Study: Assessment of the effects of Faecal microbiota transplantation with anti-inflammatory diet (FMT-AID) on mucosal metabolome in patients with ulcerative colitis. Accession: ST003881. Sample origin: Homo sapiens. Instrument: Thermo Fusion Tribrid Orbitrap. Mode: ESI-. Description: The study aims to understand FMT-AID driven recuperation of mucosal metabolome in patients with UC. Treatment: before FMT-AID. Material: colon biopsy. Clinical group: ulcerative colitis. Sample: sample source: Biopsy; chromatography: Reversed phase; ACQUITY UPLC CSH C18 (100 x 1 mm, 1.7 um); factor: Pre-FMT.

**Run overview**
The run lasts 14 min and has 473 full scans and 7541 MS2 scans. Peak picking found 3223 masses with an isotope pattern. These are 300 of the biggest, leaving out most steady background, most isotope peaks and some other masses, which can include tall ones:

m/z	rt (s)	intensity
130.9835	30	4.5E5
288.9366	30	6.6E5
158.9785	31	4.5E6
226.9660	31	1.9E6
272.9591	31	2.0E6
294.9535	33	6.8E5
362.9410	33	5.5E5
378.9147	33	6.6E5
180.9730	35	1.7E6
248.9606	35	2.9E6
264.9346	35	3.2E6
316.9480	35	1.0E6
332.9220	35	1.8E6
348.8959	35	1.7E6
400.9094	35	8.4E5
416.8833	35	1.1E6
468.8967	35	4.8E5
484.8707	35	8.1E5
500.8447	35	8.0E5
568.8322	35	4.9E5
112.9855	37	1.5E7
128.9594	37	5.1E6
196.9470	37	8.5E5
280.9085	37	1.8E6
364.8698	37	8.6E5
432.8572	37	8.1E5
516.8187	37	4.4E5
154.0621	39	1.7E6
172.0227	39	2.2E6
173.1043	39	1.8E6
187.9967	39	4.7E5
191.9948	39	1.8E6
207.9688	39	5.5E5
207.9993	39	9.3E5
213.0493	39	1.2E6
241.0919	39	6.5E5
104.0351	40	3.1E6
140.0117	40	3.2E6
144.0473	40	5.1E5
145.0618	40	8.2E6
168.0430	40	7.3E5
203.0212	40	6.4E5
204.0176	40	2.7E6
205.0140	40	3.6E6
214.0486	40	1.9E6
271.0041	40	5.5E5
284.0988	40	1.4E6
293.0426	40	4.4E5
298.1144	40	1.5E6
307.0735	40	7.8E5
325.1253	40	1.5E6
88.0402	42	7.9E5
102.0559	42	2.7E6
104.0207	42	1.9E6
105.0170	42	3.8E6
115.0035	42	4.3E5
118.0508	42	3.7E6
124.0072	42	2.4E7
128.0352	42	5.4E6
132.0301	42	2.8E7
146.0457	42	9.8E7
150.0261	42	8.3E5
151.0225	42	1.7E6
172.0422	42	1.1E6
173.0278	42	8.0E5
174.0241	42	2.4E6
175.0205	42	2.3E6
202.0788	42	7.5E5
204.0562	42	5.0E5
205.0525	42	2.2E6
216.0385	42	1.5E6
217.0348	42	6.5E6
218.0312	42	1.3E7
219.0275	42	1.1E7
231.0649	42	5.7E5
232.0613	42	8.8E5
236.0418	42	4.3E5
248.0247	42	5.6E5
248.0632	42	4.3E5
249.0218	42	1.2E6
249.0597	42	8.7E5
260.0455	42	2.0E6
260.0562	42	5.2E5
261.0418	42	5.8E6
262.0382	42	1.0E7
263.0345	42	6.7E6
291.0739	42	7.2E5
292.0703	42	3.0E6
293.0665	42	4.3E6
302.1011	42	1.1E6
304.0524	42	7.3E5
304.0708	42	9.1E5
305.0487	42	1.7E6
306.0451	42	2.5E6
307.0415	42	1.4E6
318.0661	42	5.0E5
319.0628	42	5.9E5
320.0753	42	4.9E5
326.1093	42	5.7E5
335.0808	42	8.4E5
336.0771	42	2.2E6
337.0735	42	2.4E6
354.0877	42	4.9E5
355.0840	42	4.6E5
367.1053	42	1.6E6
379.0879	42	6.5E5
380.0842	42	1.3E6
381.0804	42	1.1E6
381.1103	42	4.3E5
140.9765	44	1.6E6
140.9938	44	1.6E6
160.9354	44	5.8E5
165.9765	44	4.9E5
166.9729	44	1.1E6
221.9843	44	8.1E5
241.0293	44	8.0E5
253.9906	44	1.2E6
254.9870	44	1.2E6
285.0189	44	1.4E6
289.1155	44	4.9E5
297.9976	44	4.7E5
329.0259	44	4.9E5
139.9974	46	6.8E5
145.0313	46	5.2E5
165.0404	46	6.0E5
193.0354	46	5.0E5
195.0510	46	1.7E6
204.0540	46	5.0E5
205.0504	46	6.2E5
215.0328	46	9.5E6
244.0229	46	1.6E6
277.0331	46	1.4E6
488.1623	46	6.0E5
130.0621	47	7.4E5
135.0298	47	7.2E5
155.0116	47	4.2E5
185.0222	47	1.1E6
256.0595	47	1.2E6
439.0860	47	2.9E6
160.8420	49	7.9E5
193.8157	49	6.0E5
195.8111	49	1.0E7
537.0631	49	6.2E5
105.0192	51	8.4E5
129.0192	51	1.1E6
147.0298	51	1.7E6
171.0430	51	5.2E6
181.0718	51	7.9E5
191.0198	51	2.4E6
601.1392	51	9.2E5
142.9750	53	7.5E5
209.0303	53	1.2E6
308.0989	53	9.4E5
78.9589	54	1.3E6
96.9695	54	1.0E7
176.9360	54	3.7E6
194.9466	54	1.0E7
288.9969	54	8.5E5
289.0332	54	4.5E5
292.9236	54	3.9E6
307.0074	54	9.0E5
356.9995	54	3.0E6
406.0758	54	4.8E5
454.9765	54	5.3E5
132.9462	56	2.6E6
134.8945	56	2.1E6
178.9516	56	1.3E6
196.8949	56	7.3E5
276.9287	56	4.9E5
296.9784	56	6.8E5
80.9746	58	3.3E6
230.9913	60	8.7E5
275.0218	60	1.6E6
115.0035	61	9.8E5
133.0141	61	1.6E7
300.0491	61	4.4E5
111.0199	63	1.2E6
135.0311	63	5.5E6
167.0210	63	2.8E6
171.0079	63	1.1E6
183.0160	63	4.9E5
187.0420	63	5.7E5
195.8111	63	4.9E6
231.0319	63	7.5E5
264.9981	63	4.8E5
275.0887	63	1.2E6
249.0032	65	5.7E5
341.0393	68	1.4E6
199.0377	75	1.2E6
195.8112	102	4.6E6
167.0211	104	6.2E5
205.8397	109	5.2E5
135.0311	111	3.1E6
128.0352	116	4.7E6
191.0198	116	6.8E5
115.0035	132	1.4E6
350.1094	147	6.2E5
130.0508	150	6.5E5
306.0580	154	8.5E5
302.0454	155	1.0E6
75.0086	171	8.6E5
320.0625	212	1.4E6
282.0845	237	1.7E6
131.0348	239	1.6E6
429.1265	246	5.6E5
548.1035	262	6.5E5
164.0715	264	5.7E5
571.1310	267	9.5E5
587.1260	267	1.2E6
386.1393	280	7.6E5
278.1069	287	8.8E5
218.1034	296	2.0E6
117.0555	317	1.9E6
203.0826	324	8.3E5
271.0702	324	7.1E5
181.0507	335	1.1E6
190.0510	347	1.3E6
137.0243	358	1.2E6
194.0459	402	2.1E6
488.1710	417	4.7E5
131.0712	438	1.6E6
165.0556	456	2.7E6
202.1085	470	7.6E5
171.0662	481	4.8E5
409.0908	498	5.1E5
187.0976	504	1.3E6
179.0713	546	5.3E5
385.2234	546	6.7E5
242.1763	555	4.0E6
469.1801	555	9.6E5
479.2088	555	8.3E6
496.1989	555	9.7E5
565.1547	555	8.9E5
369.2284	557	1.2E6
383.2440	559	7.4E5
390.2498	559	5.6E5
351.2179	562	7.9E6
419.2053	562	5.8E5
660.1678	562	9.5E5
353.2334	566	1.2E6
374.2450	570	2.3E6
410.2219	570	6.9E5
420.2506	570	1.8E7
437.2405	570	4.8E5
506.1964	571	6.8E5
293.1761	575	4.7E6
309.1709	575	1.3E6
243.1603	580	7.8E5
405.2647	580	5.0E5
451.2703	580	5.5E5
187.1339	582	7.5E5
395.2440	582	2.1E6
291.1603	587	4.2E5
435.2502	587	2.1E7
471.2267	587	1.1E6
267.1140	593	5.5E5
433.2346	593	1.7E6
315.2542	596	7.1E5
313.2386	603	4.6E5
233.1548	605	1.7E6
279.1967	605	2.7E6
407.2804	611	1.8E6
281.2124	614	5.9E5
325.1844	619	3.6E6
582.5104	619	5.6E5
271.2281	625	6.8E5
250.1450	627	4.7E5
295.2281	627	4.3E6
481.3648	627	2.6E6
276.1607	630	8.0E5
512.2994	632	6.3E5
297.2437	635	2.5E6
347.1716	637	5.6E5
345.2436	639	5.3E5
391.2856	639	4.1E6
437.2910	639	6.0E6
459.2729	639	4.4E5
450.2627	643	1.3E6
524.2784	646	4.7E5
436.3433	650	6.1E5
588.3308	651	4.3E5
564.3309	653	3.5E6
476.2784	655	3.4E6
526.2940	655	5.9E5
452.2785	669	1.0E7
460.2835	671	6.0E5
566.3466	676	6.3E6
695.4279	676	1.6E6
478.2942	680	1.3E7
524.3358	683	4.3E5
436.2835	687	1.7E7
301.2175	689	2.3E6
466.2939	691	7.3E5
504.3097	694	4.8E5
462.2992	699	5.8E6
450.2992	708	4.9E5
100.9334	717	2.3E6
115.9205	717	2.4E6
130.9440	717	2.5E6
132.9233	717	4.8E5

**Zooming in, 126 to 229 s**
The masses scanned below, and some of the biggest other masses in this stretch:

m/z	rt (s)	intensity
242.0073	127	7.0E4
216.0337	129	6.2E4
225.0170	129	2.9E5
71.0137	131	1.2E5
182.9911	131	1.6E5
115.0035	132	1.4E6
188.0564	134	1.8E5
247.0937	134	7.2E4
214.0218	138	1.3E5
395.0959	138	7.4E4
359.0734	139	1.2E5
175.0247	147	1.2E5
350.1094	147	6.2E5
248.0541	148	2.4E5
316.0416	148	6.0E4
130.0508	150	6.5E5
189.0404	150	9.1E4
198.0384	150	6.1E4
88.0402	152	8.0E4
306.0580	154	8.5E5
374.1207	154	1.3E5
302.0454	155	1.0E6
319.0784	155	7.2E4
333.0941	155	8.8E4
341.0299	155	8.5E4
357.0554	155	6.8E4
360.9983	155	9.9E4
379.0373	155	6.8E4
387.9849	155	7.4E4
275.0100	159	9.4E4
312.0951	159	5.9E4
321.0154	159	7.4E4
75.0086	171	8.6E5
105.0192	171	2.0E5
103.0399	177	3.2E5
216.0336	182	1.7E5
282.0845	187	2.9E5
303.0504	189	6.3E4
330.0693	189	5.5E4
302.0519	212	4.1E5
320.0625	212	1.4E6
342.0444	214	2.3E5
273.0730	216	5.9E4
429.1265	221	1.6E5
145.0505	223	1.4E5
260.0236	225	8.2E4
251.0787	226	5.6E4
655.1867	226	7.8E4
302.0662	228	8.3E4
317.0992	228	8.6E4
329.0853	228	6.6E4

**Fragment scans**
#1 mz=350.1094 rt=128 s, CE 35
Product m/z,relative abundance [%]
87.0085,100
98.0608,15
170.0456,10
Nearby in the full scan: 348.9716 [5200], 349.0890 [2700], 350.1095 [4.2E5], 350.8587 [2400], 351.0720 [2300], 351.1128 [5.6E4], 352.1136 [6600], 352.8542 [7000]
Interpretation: C13H20NO10-; most likely C13H21NO10 as [M-H]-. No structure assigned. Likely class: Organooxygen compounds.
Chance of each structure for C13H21NO10 [M-H]-:
- N-Acetyl-9-O-acetylneuraminic acid, CC(=O)NC1C(O)CC(O)(C(=O)O)OC1C(O)C(O)COC(C)=O, p=47%
- 7-O-Acetyl-N-acetylneuraminic acid, CC(=O)NC1C(O)CC(O)(C(=O)O)OC1C(OC(C)=O)C(O)CO, p=10%
- CC(=O)NC(C(O)CC(=O)C(=O)O)C(O)C(O)C(O)COC(C)=O, p=5%
- CC(=O)NC1C(O)CC(O)(C(=O)O)OC1C(O)C(CO)OC(C)=O, p=4%
- CC(=O)NC1C(OC(C)=O)CC(O)(C(=O)O)OC1C(O)C(O)CO, p=3%
- none of these, p=31%
Peak assignments:
- m/z 87.0085 C3H3O3-
- m/z 98.0608 C5H8NO-
- m/z 170.0456 C7H8NO4- (C6H12O6 lost)

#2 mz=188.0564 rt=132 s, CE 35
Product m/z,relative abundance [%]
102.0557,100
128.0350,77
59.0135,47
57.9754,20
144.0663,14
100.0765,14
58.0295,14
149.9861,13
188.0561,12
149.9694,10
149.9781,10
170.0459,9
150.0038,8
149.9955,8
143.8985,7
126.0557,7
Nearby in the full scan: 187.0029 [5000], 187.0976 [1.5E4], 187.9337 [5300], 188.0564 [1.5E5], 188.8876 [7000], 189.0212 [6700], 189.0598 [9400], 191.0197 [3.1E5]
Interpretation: Composition C7H10NO5-; not identified further. Likely class: Carboxylic acids and derivatives.
Peak assignments:
- m/z 58.0295 C2H4NO- (C5H6O4 lost)
- m/z 59.0135 C2H3O2- (C5H7NO3 lost)
- m/z 100.0765 C5H10NO- (C2O4 lost)
- m/z 102.0557 C4H8NO2- (C3H2O3 lost)
- m/z 126.0557 C6H8NO2- (CH2O3 lost)
- m/z 128.0350 C5H6NO3- (C2H4O2 lost)
- m/z 144.0663 C6H10NO3- (CO2 lost)
- m/z 170.0459 C7H8NO4- (H2O lost)
- m/z 188.0561 C7H10NO5- (precursor)

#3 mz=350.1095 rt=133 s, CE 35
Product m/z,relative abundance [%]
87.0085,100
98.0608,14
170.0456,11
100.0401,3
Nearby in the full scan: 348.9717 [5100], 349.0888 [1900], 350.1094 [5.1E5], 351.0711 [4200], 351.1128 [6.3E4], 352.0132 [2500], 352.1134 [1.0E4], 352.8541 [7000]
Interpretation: C13H20NO10-; most likely C13H21NO10 as [M-H]-. No structure assigned. Likely class: Organooxygen compounds.
Chance of each structure for C13H21NO10 [M-H]-:
- N-Acetyl-9-O-acetylneuraminic acid, CC(=O)NC1C(O)CC(O)(C(=O)O)OC1C(O)C(O)COC(C)=O, p=47%
- 7-O-Acetyl-N-acetylneuraminic acid, CC(=O)NC1C(O)CC(O)(C(=O)O)OC1C(OC(C)=O)C(O)CO, p=10%
- CC(=O)NC(C(O)CC(=O)C(=O)O)C(O)C(O)C(O)COC(C)=O, p=5%
- CC(=O)NC1C(O)CC(O)(C(=O)O)OC1C(O)C(CO)OC(C)=O, p=4%
- CC(=O)NC1C(OC(C)=O)CC(O)(C(=O)O)OC1C(O)C(O)CO, p=3%
- none of these, p=31%
Peak assignments:
- m/z 87.0085 C3H3O3-
- m/z 98.0608 C5H8NO-
- m/z 170.0456 C7H8NO4- (C6H12O6 lost)

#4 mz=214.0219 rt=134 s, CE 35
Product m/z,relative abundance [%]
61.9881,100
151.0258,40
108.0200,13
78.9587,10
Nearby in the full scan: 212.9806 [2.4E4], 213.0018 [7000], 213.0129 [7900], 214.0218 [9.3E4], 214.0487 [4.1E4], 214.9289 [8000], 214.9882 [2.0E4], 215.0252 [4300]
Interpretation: Ion formula probably C5H4N5O5-.
Peak assignments:
- m/z 108.0200 C4H2N3O- (CH2N2O4 lost)

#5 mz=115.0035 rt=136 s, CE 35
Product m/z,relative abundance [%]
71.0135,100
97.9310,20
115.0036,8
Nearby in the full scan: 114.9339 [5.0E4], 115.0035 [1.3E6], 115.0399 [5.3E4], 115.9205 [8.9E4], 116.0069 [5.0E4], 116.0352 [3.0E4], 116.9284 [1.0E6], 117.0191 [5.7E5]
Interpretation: C4H3O4-; most likely C4H4O4 as [M-H]-. No structure assigned.
Chance of each structure for C4H4O4 [M-H]-:
- Fumaric acid, O=C(O)C=CC(=O)O, p=36%
- 5,5-dihydroxyfuran-2-one, O=C1C=CC(O)(O)O1, p=11%
- 3-hydroxy-4-oxobut-2-enoic acid, O=CC(O)=CC(=O)O, p=8%
- none of these, p=45%
Peak assignments:
- m/z 71.0135 C3H3O2- (CO2 lost)
- m/z 115.0036 C4H3O4- (precursor)

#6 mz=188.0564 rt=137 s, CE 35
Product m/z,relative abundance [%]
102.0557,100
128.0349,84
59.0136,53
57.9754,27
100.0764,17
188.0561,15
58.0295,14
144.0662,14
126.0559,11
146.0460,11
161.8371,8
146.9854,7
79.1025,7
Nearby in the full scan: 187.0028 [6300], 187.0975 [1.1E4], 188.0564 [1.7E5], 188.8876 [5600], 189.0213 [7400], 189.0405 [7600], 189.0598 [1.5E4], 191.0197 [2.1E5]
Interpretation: Neutral formula C7H11NO5 ([M-H]-); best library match N-acetyl-dl-glutamic acid, SMILES CC(=O)NC(CCC(=O)O)C(=O)O. (Organic acids and derivatives / Carboxylic acids and derivatives).
Peak assignments:
- m/z 58.0295 C2H4NO- (C5H6O4 lost)
- m/z 59.0136 C2H3O2- acetate or sugar cross-ring ion
- m/z 100.0764 C5H10NO- (C2O4 lost)
- m/z 102.0557 C4H8NO2- (C3H2O3 lost)
- m/z 126.0559 C6H8NO2- (CH2O3 lost)
- m/z 128.0349 C5H6NO3- from *CC(NC(C)=O)C(=O)O
- m/z 144.0662 C6H10NO3- (CO2 lost)
- m/z 146.0460 C5H8NO4- (C2H2O lost)
- m/z 188.0561 C7H10NO5- (precursor)

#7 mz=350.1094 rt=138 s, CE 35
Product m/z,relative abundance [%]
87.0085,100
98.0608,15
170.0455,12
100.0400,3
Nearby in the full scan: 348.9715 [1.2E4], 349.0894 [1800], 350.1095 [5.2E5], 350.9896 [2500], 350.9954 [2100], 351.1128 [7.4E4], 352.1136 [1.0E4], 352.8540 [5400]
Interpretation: C13H20NO10-; most likely C13H21NO10 as [M-H]-. No structure assigned. Likely class: Organooxygen compounds.
Chance of each structure for C13H21NO10 [M-H]-:
- N-Acetyl-9-O-acetylneuraminic acid, CC(=O)NC1C(O)CC(O)(C(=O)O)OC1C(O)C(O)COC(C)=O, p=47%
- 7-O-Acetyl-N-acetylneuraminic acid, CC(=O)NC1C(O)CC(O)(C(=O)O)OC1C(OC(C)=O)C(O)CO, p=10%
- CC(=O)NC(C(O)CC(=O)C(=O)O)C(O)C(O)C(O)COC(C)=O, p=5%
- CC(=O)NC1C(O)CC(O)(C(=O)O)OC1C(O)C(CO)OC(C)=O, p=4%
- CC(=O)NC1C(OC(C)=O)CC(O)(C(=O)O)OC1C(O)C(O)CO, p=3%
- none of these, p=31%
Peak assignments:
- m/z 87.0085 C3H3O3-
- m/z 98.0608 C5H8NO-
- m/z 170.0455 C7H8NO4- (C6H12O6 lost)

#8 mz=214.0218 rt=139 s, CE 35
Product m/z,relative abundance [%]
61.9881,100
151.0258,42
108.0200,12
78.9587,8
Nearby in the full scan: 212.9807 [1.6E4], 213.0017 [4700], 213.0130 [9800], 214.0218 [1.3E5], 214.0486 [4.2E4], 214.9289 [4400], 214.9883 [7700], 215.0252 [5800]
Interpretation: Ion formula probably C5H4N5O5-.
Peak assignments:
- m/z 108.0200 C4H2N3O- (CH2N2O4 lost)

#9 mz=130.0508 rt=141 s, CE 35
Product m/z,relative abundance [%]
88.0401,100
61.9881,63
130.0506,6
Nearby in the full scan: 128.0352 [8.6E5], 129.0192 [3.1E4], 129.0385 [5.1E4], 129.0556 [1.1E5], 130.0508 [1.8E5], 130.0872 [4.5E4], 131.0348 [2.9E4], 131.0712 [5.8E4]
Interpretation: Composition C5H8NO3-; not identified further. Likely class: Carboxylic acids and derivatives.
Peak assignments:
- m/z 88.0401 C3H6NO2- (C2H2O lost)
- m/z 130.0506 C5H8NO3- (precursor)

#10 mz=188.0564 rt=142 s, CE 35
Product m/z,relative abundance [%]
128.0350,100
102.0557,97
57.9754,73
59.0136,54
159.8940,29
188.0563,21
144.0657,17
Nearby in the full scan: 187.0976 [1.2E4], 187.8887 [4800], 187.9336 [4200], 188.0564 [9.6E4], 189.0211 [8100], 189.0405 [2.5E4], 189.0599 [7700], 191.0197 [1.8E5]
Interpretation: Composition C7H10NO5-; not identified further. Likely class: Carboxylic acids and derivatives.
Peak assignments:
- m/z 59.0136 C2H3O2- (C5H7NO3 lost)
- m/z 102.0557 C4H8NO2- (C3H2O3 lost)
- m/z 128.0350 C5H6NO3- (C2H4O2 lost)
- m/z 144.0657 C6H10NO3- (CO2 lost)
- m/z 188.0563 C7H10NO5- (precursor)

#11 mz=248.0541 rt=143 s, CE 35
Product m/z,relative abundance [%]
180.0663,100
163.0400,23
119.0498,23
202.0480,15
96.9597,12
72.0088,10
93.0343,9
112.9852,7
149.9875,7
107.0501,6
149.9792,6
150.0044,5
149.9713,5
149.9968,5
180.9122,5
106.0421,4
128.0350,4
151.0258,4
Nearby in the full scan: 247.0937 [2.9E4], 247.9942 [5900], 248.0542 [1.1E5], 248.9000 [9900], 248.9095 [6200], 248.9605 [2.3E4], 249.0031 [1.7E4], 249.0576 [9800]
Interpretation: Composition C10H11NNaO5-; not identified further. This ion alone may not settle the call.
Peak assignments:
- m/z 72.0088 C2H2NO2- (C8H9NaO3 lost)
- m/z 93.0343 C6H5O- (C4H6NNaO4 lost)
- m/z 107.0501 C7H7O- (C3H4NNaO4 lost)
- m/z 112.9852 C2H2NaO4- (C8H9NO lost)
- m/z 119.0498 C8H7O- (C2H4NNaO4 lost)
- m/z 163.0400 C9H7O3- (CH4NNaO2 lost)
- m/z 180.0663 C9H10NO3- (CHNaO2 lost)
- m/z 202.0480 C9H9NNaO3- (CH2O2 lost)

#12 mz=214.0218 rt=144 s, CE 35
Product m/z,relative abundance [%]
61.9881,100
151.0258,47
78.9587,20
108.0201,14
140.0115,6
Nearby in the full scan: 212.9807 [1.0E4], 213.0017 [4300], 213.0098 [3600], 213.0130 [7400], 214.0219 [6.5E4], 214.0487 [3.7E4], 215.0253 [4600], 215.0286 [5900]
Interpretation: Ion formula probably C5H4N5O5-.
Peak assignments:
- m/z 108.0201 C4H2N3O- (CH2N2O4 lost)

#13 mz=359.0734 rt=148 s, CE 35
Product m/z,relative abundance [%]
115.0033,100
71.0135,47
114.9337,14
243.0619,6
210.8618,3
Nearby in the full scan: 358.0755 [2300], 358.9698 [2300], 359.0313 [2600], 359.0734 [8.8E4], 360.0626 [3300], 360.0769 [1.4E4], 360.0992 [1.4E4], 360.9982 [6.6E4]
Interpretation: Ion formula probably C13H15N2O10-.
Peak assignments:
- m/z 71.0135 C3H3O2-
- m/z 115.0033 C4H3O4-
- m/z 243.0619 C9H11N2O6- (C4H4O4 lost)

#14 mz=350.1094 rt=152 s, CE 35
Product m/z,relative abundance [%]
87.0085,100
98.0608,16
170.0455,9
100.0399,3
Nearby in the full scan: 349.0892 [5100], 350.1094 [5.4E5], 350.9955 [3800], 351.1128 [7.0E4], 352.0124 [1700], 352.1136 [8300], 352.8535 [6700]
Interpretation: C13H20NO10-; most likely C13H21NO10 as [M-H]-. No structure assigned. Likely class: Organooxygen compounds.
Chance of each structure for C13H21NO10 [M-H]-:
- N-Acetyl-9-O-acetylneuraminic acid, CC(=O)NC1C(O)CC(O)(C(=O)O)OC1C(O)C(O)COC(C)=O, p=47%
- 7-O-Acetyl-N-acetylneuraminic acid, CC(=O)NC1C(O)CC(O)(C(=O)O)OC1C(OC(C)=O)C(O)CO, p=10%
- CC(=O)NC(C(O)CC(=O)C(=O)O)C(O)C(O)C(O)COC(C)=O, p=5%
- CC(=O)NC1C(O)CC(O)(C(=O)O)OC1C(O)C(CO)OC(C)=O, p=4%
- CC(=O)NC1C(OC(C)=O)CC(O)(C(=O)O)OC1C(O)C(O)CO, p=3%
- none of these, p=31%
Peak assignments:
- m/z 87.0085 C3H3O3-
- m/z 98.0608 C5H8NO-
- m/z 170.0455 C7H8NO4- (C6H12O6 lost)

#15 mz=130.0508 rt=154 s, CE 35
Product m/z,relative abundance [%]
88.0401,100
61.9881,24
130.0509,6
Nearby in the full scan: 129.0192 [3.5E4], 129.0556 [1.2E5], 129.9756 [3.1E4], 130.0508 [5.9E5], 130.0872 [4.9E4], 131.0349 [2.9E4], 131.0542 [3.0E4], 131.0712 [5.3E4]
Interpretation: Composition C5H8NO3-; not identified further. Likely class: Carboxylic acids and derivatives.
Peak assignments:
- m/z 88.0401 C3H6NO2- (C2H2O lost)
- m/z 130.0509 C5H8NO3- (precursor)

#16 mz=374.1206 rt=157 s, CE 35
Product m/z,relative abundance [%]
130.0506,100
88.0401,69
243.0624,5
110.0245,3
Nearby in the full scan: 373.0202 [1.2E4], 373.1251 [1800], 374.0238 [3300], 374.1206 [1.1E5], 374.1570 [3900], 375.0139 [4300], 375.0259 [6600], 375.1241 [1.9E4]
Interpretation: Formula only (level 4): C14H21N3O9, [M-H]-.
Peak assignments:
- m/z 88.0401 C3H6NO2-
- m/z 130.0506 C5H8NO3-
- m/z 243.0624 C9H11N2O6- (C5H9NO3 lost)

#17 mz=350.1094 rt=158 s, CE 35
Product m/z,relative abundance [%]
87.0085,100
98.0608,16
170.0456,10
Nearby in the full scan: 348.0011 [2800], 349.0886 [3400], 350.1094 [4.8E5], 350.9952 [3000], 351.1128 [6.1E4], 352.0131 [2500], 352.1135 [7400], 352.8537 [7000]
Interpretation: C13H20NO10-; most likely C13H21NO10 as [M-H]-. No structure assigned. Likely class: Organooxygen compounds.
Chance of each structure for C13H21NO10 [M-H]-:
- N-Acetyl-9-O-acetylneuraminic acid, CC(=O)NC1C(O)CC(O)(C(=O)O)OC1C(O)C(O)COC(C)=O, p=47%
- 7-O-Acetyl-N-acetylneuraminic acid, CC(=O)NC1C(O)CC(O)(C(=O)O)OC1C(OC(C)=O)C(O)CO, p=10%
- CC(=O)NC(C(O)CC(=O)C(=O)O)C(O)C(O)C(O)COC(C)=O, p=5%
- CC(=O)NC1C(O)CC(O)(C(=O)O)OC1C(O)C(CO)OC(C)=O, p=4%
- CC(=O)NC1C(OC(C)=O)CC(O)(C(=O)O)OC1C(O)C(O)CO, p=3%
- none of these, p=31%
Peak assignments:
- m/z 87.0085 C3H3O3-
- m/z 98.0608 C5H8NO-
- m/z 170.0456 C7H8NO4- (C6H12O6 lost)

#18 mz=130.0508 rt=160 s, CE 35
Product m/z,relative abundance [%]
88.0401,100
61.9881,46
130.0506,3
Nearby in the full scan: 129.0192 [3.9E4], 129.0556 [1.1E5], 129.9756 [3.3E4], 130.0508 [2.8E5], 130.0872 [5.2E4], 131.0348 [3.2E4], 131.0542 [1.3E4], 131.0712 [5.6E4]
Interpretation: Composition C5H8NO3-; not identified further. Likely class: Carboxylic acids and derivatives.
Peak assignments:
- m/z 88.0401 C3H6NO2- (C2H2O lost)
- m/z 130.0506 C5H8NO3- (precursor)

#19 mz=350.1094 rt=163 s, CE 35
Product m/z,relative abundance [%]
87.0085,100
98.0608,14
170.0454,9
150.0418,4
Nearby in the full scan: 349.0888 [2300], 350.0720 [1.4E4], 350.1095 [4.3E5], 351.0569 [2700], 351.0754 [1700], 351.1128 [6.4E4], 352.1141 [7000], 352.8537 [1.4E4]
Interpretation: C13H20NO10-; most likely C13H21NO10 as [M-H]-. No structure assigned. Likely class: Organooxygen compounds.
Chance of each structure for C13H21NO10 [M-H]-:
- N-Acetyl-9-O-acetylneuraminic acid, CC(=O)NC1C(O)CC(O)(C(=O)O)OC1C(O)C(O)COC(C)=O, p=47%
- 7-O-Acetyl-N-acetylneuraminic acid, CC(=O)NC1C(O)CC(O)(C(=O)O)OC1C(OC(C)=O)C(O)CO, p=10%
- CC(=O)NC(C(O)CC(=O)C(=O)O)C(O)C(O)C(O)COC(C)=O, p=5%
- CC(=O)NC1C(O)CC(O)(C(=O)O)OC1C(O)C(CO)OC(C)=O, p=4%
- CC(=O)NC1C(OC(C)=O)CC(O)(C(=O)O)OC1C(O)C(O)CO, p=3%
- none of these, p=31%
Peak assignments:
- m/z 87.0085 C3H3O3-
- m/z 98.0608 C5H8NO-
- m/z 170.0454 C7H8NO4- (C6H12O6 lost)

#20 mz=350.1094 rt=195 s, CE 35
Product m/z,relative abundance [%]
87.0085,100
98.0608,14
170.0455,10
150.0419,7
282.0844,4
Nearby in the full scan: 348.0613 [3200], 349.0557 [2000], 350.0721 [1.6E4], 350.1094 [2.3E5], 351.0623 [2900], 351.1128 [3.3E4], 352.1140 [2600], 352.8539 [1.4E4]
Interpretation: C13H20NO10-; most likely C13H21NO10 as [M-H]-. No structure assigned. Likely class: Organooxygen compounds.
Chance of each structure for C13H21NO10 [M-H]-:
- N-Acetyl-9-O-acetylneuraminic acid, CC(=O)NC1C(O)CC(O)(C(=O)O)OC1C(O)C(O)COC(C)=O, p=47%
- 7-O-Acetyl-N-acetylneuraminic acid, CC(=O)NC1C(O)CC(O)(C(=O)O)OC1C(OC(C)=O)C(O)CO, p=10%
- CC(=O)NC(C(O)CC(=O)C(=O)O)C(O)C(O)C(O)COC(C)=O, p=5%
- CC(=O)NC1C(O)CC(O)(C(=O)O)OC1C(O)C(CO)OC(C)=O, p=4%
- CC(=O)NC1C(OC(C)=O)CC(O)(C(=O)O)OC1C(O)C(O)CO, p=3%
- none of these, p=31%
Peak assignments:
- m/z 87.0085 C3H3O3-
- m/z 98.0608 C5H8NO-
- m/z 170.0455 C7H8NO4- (C6H12O6 lost)

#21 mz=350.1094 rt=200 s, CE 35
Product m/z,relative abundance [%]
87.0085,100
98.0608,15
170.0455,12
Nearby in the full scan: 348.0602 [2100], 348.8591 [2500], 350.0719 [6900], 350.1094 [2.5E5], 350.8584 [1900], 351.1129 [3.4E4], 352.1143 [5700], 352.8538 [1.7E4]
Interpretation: C13H20NO10-; most likely C13H21NO10 as [M-H]-. No structure assigned. Likely class: Organooxygen compounds.
Chance of each structure for C13H21NO10 [M-H]-:
- N-Acetyl-9-O-acetylneuraminic acid, CC(=O)NC1C(O)CC(O)(C(=O)O)OC1C(O)C(O)COC(C)=O, p=47%
- 7-O-Acetyl-N-acetylneuraminic acid, CC(=O)NC1C(O)CC(O)(C(=O)O)OC1C(OC(C)=O)C(O)CO, p=10%
- CC(=O)NC(C(O)CC(=O)C(=O)O)C(O)C(O)C(O)COC(C)=O, p=5%
- CC(=O)NC1C(O)CC(O)(C(=O)O)OC1C(O)C(CO)OC(C)=O, p=4%
- CC(=O)NC1C(OC(C)=O)CC(O)(C(=O)O)OC1C(O)C(O)CO, p=3%
- none of these, p=31%
Peak assignments:
- m/z 87.0085 C3H3O3-
- m/z 98.0608 C5H8NO-
- m/z 170.0455 C7H8NO4- (C6H12O6 lost)

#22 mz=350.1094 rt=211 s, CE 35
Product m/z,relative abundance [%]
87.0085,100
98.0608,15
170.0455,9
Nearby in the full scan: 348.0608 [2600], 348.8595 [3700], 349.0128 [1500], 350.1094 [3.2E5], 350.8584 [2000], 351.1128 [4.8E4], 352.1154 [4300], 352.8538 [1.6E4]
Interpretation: C13H20NO10-; most likely C13H21NO10 as [M-H]-. No structure assigned. Likely class: Organooxygen compounds.
Chance of each structure for C13H21NO10 [M-H]-:
- N-Acetyl-9-O-acetylneuraminic acid, CC(=O)NC1C(O)CC(O)(C(=O)O)OC1C(O)C(O)COC(C)=O, p=47%
- 7-O-Acetyl-N-acetylneuraminic acid, CC(=O)NC1C(O)CC(O)(C(=O)O)OC1C(OC(C)=O)C(O)CO, p=10%
- CC(=O)NC(C(O)CC(=O)C(=O)O)C(O)C(O)C(O)COC(C)=O, p=5%
- CC(=O)NC1C(O)CC(O)(C(=O)O)OC1C(O)C(CO)OC(C)=O, p=4%
- CC(=O)NC1C(OC(C)=O)CC(O)(C(=O)O)OC1C(O)C(O)CO, p=3%
- none of these, p=31%
Peak assignments:
- m/z 87.0085 C3H3O3-
- m/z 98.0608 C5H8NO-
- m/z 170.0455 C7H8NO4- (C6H12O6 lost)

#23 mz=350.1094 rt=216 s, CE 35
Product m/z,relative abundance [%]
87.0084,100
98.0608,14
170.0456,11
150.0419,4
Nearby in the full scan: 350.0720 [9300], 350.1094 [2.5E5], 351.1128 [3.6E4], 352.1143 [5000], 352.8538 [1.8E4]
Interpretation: C13H20NO10-; most likely C13H21NO10 as [M-H]-. No structure assigned. Likely class: Organooxygen compounds.
Chance of each structure for C13H21NO10 [M-H]-:
- N-Acetyl-9-O-acetylneuraminic acid, CC(=O)NC1C(O)CC(O)(C(=O)O)OC1C(O)C(O)COC(C)=O, p=47%
- 7-O-Acetyl-N-acetylneuraminic acid, CC(=O)NC1C(O)CC(O)(C(=O)O)OC1C(OC(C)=O)C(O)CO, p=10%
- CC(=O)NC(C(O)CC(=O)C(=O)O)C(O)C(O)C(O)COC(C)=O, p=5%
- CC(=O)NC1C(O)CC(O)(C(=O)O)OC1C(O)C(CO)OC(C)=O, p=4%
- CC(=O)NC1C(OC(C)=O)CC(O)(C(=O)O)OC1C(O)C(O)CO, p=3%
- none of these, p=31%
Peak assignments:
- m/z 87.0084 C3H3O3-
- m/z 98.0608 C5H8NO-
- m/z 170.0456 C7H8NO4- (C6H12O6 lost)

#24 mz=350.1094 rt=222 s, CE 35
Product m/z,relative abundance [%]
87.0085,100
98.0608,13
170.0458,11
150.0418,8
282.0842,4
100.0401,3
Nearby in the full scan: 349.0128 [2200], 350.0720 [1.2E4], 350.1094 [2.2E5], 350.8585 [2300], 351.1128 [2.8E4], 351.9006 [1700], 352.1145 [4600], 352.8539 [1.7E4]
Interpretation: C13H20NO10-; most likely C13H21NO10 as [M-H]-. No structure assigned. Likely class: Organooxygen compounds.
Chance of each structure for C13H21NO10 [M-H]-:
- N-Acetyl-9-O-acetylneuraminic acid, CC(=O)NC1C(O)CC(O)(C(=O)O)OC1C(O)C(O)COC(C)=O, p=47%
- 7-O-Acetyl-N-acetylneuraminic acid, CC(=O)NC1C(O)CC(O)(C(=O)O)OC1C(OC(C)=O)C(O)CO, p=10%
- CC(=O)NC(C(O)CC(=O)C(=O)O)C(O)C(O)C(O)COC(C)=O, p=5%
- CC(=O)NC1C(O)CC(O)(C(=O)O)OC1C(O)C(CO)OC(C)=O, p=4%
- CC(=O)NC1C(OC(C)=O)CC(O)(C(=O)O)OC1C(O)C(O)CO, p=3%
- none of these, p=31%
Peak assignments:
- m/z 87.0085 C3H3O3-
- m/z 98.0608 C5H8NO-
- m/z 170.0458 C7H8NO4- (C6H12O6 lost)

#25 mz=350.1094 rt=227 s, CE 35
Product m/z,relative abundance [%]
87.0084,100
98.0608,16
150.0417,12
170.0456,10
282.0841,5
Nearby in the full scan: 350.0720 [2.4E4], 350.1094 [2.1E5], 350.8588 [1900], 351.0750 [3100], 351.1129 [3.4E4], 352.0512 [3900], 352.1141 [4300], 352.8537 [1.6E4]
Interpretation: C13H20NO10-; most likely C13H21NO10 as [M-H]-. No structure assigned. Likely class: Organooxygen compounds.
Chance of each structure for C13H21NO10 [M-H]-:
- N-Acetyl-9-O-acetylneuraminic acid, CC(=O)NC1C(O)CC(O)(C(=O)O)OC1C(O)C(O)COC(C)=O, p=47%
- 7-O-Acetyl-N-acetylneuraminic acid, CC(=O)NC1C(O)CC(O)(C(=O)O)OC1C(OC(C)=O)C(O)CO, p=10%
- CC(=O)NC(C(O)CC(=O)C(=O)O)C(O)C(O)C(O)COC(C)=O, p=5%
- CC(=O)NC1C(O)CC(O)(C(=O)O)OC1C(O)C(CO)OC(C)=O, p=4%
- CC(=O)NC1C(OC(C)=O)CC(O)(C(=O)O)OC1C(O)C(O)CO, p=3%
- none of these, p=31%
Peak assignments:
- m/z 87.0084 C3H3O3-
- m/z 98.0608 C5H8NO-
- m/z 170.0456 C7H8NO4- (C6H12O6 lost)

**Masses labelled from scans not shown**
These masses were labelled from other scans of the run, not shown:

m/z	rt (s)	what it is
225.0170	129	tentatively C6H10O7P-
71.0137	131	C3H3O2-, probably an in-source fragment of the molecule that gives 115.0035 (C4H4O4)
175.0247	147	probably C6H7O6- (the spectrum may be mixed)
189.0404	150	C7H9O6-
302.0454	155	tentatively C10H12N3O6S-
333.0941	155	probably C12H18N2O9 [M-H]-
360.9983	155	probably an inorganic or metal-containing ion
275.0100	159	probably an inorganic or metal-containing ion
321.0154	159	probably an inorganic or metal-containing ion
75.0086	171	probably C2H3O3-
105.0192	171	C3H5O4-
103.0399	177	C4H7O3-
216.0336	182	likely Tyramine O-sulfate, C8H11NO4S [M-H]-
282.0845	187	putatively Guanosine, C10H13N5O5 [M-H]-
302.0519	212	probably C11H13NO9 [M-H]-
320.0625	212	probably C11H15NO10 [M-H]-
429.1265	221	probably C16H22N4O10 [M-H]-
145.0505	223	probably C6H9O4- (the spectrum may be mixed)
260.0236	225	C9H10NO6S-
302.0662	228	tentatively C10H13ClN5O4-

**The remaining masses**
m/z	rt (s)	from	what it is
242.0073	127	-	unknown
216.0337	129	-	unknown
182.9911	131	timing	probably [M-H+HCOONa]- of the molecule that gives 115.0035 (C4H4O4)
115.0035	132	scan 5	probably C4H4O4 [M-H]-
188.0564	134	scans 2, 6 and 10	putatively N-acetyl-dl-glutamic acid, C7H11NO5 [M-H]-
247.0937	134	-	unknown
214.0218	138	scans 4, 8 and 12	tentatively C5H4N5O5-
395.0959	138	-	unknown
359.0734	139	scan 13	tentatively C13H15N2O10-
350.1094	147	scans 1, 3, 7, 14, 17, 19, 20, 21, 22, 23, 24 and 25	probably C13H21NO10 [M-H]-
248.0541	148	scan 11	probably C10H11NNaO5-
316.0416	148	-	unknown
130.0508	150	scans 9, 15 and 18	C5H8NO3-
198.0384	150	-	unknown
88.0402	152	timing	probably an in-source fragment of the molecule that gives 374.1207 (C14H21N3O9)
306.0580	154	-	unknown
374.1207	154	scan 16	probably C14H21N3O9 [M-H]-
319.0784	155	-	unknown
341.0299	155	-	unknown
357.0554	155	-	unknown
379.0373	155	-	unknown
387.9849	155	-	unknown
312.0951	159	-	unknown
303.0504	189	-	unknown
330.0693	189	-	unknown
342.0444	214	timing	probably [M+Na-2H]- of the molecule that gives 320.0625 (C11H15NO10)
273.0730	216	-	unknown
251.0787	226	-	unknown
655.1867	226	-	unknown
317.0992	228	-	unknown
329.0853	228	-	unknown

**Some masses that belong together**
- At 132 s, 3 masses probably come from one molecule, C4H4O4: 115.0035 [M-H]-, 182.9911 [M-H+HCOONa]- and 71.0137 fragment.
- At 154 s, 2 masses probably come from one molecule, C14H21N3O9: 374.1207 [M-H]- and 88.0402 fragment.
- At 212 s, 2 masses probably come from one molecule, C11H15NO10: 320.0625 [M-H]- and 342.0444 [M+Na-2H]-.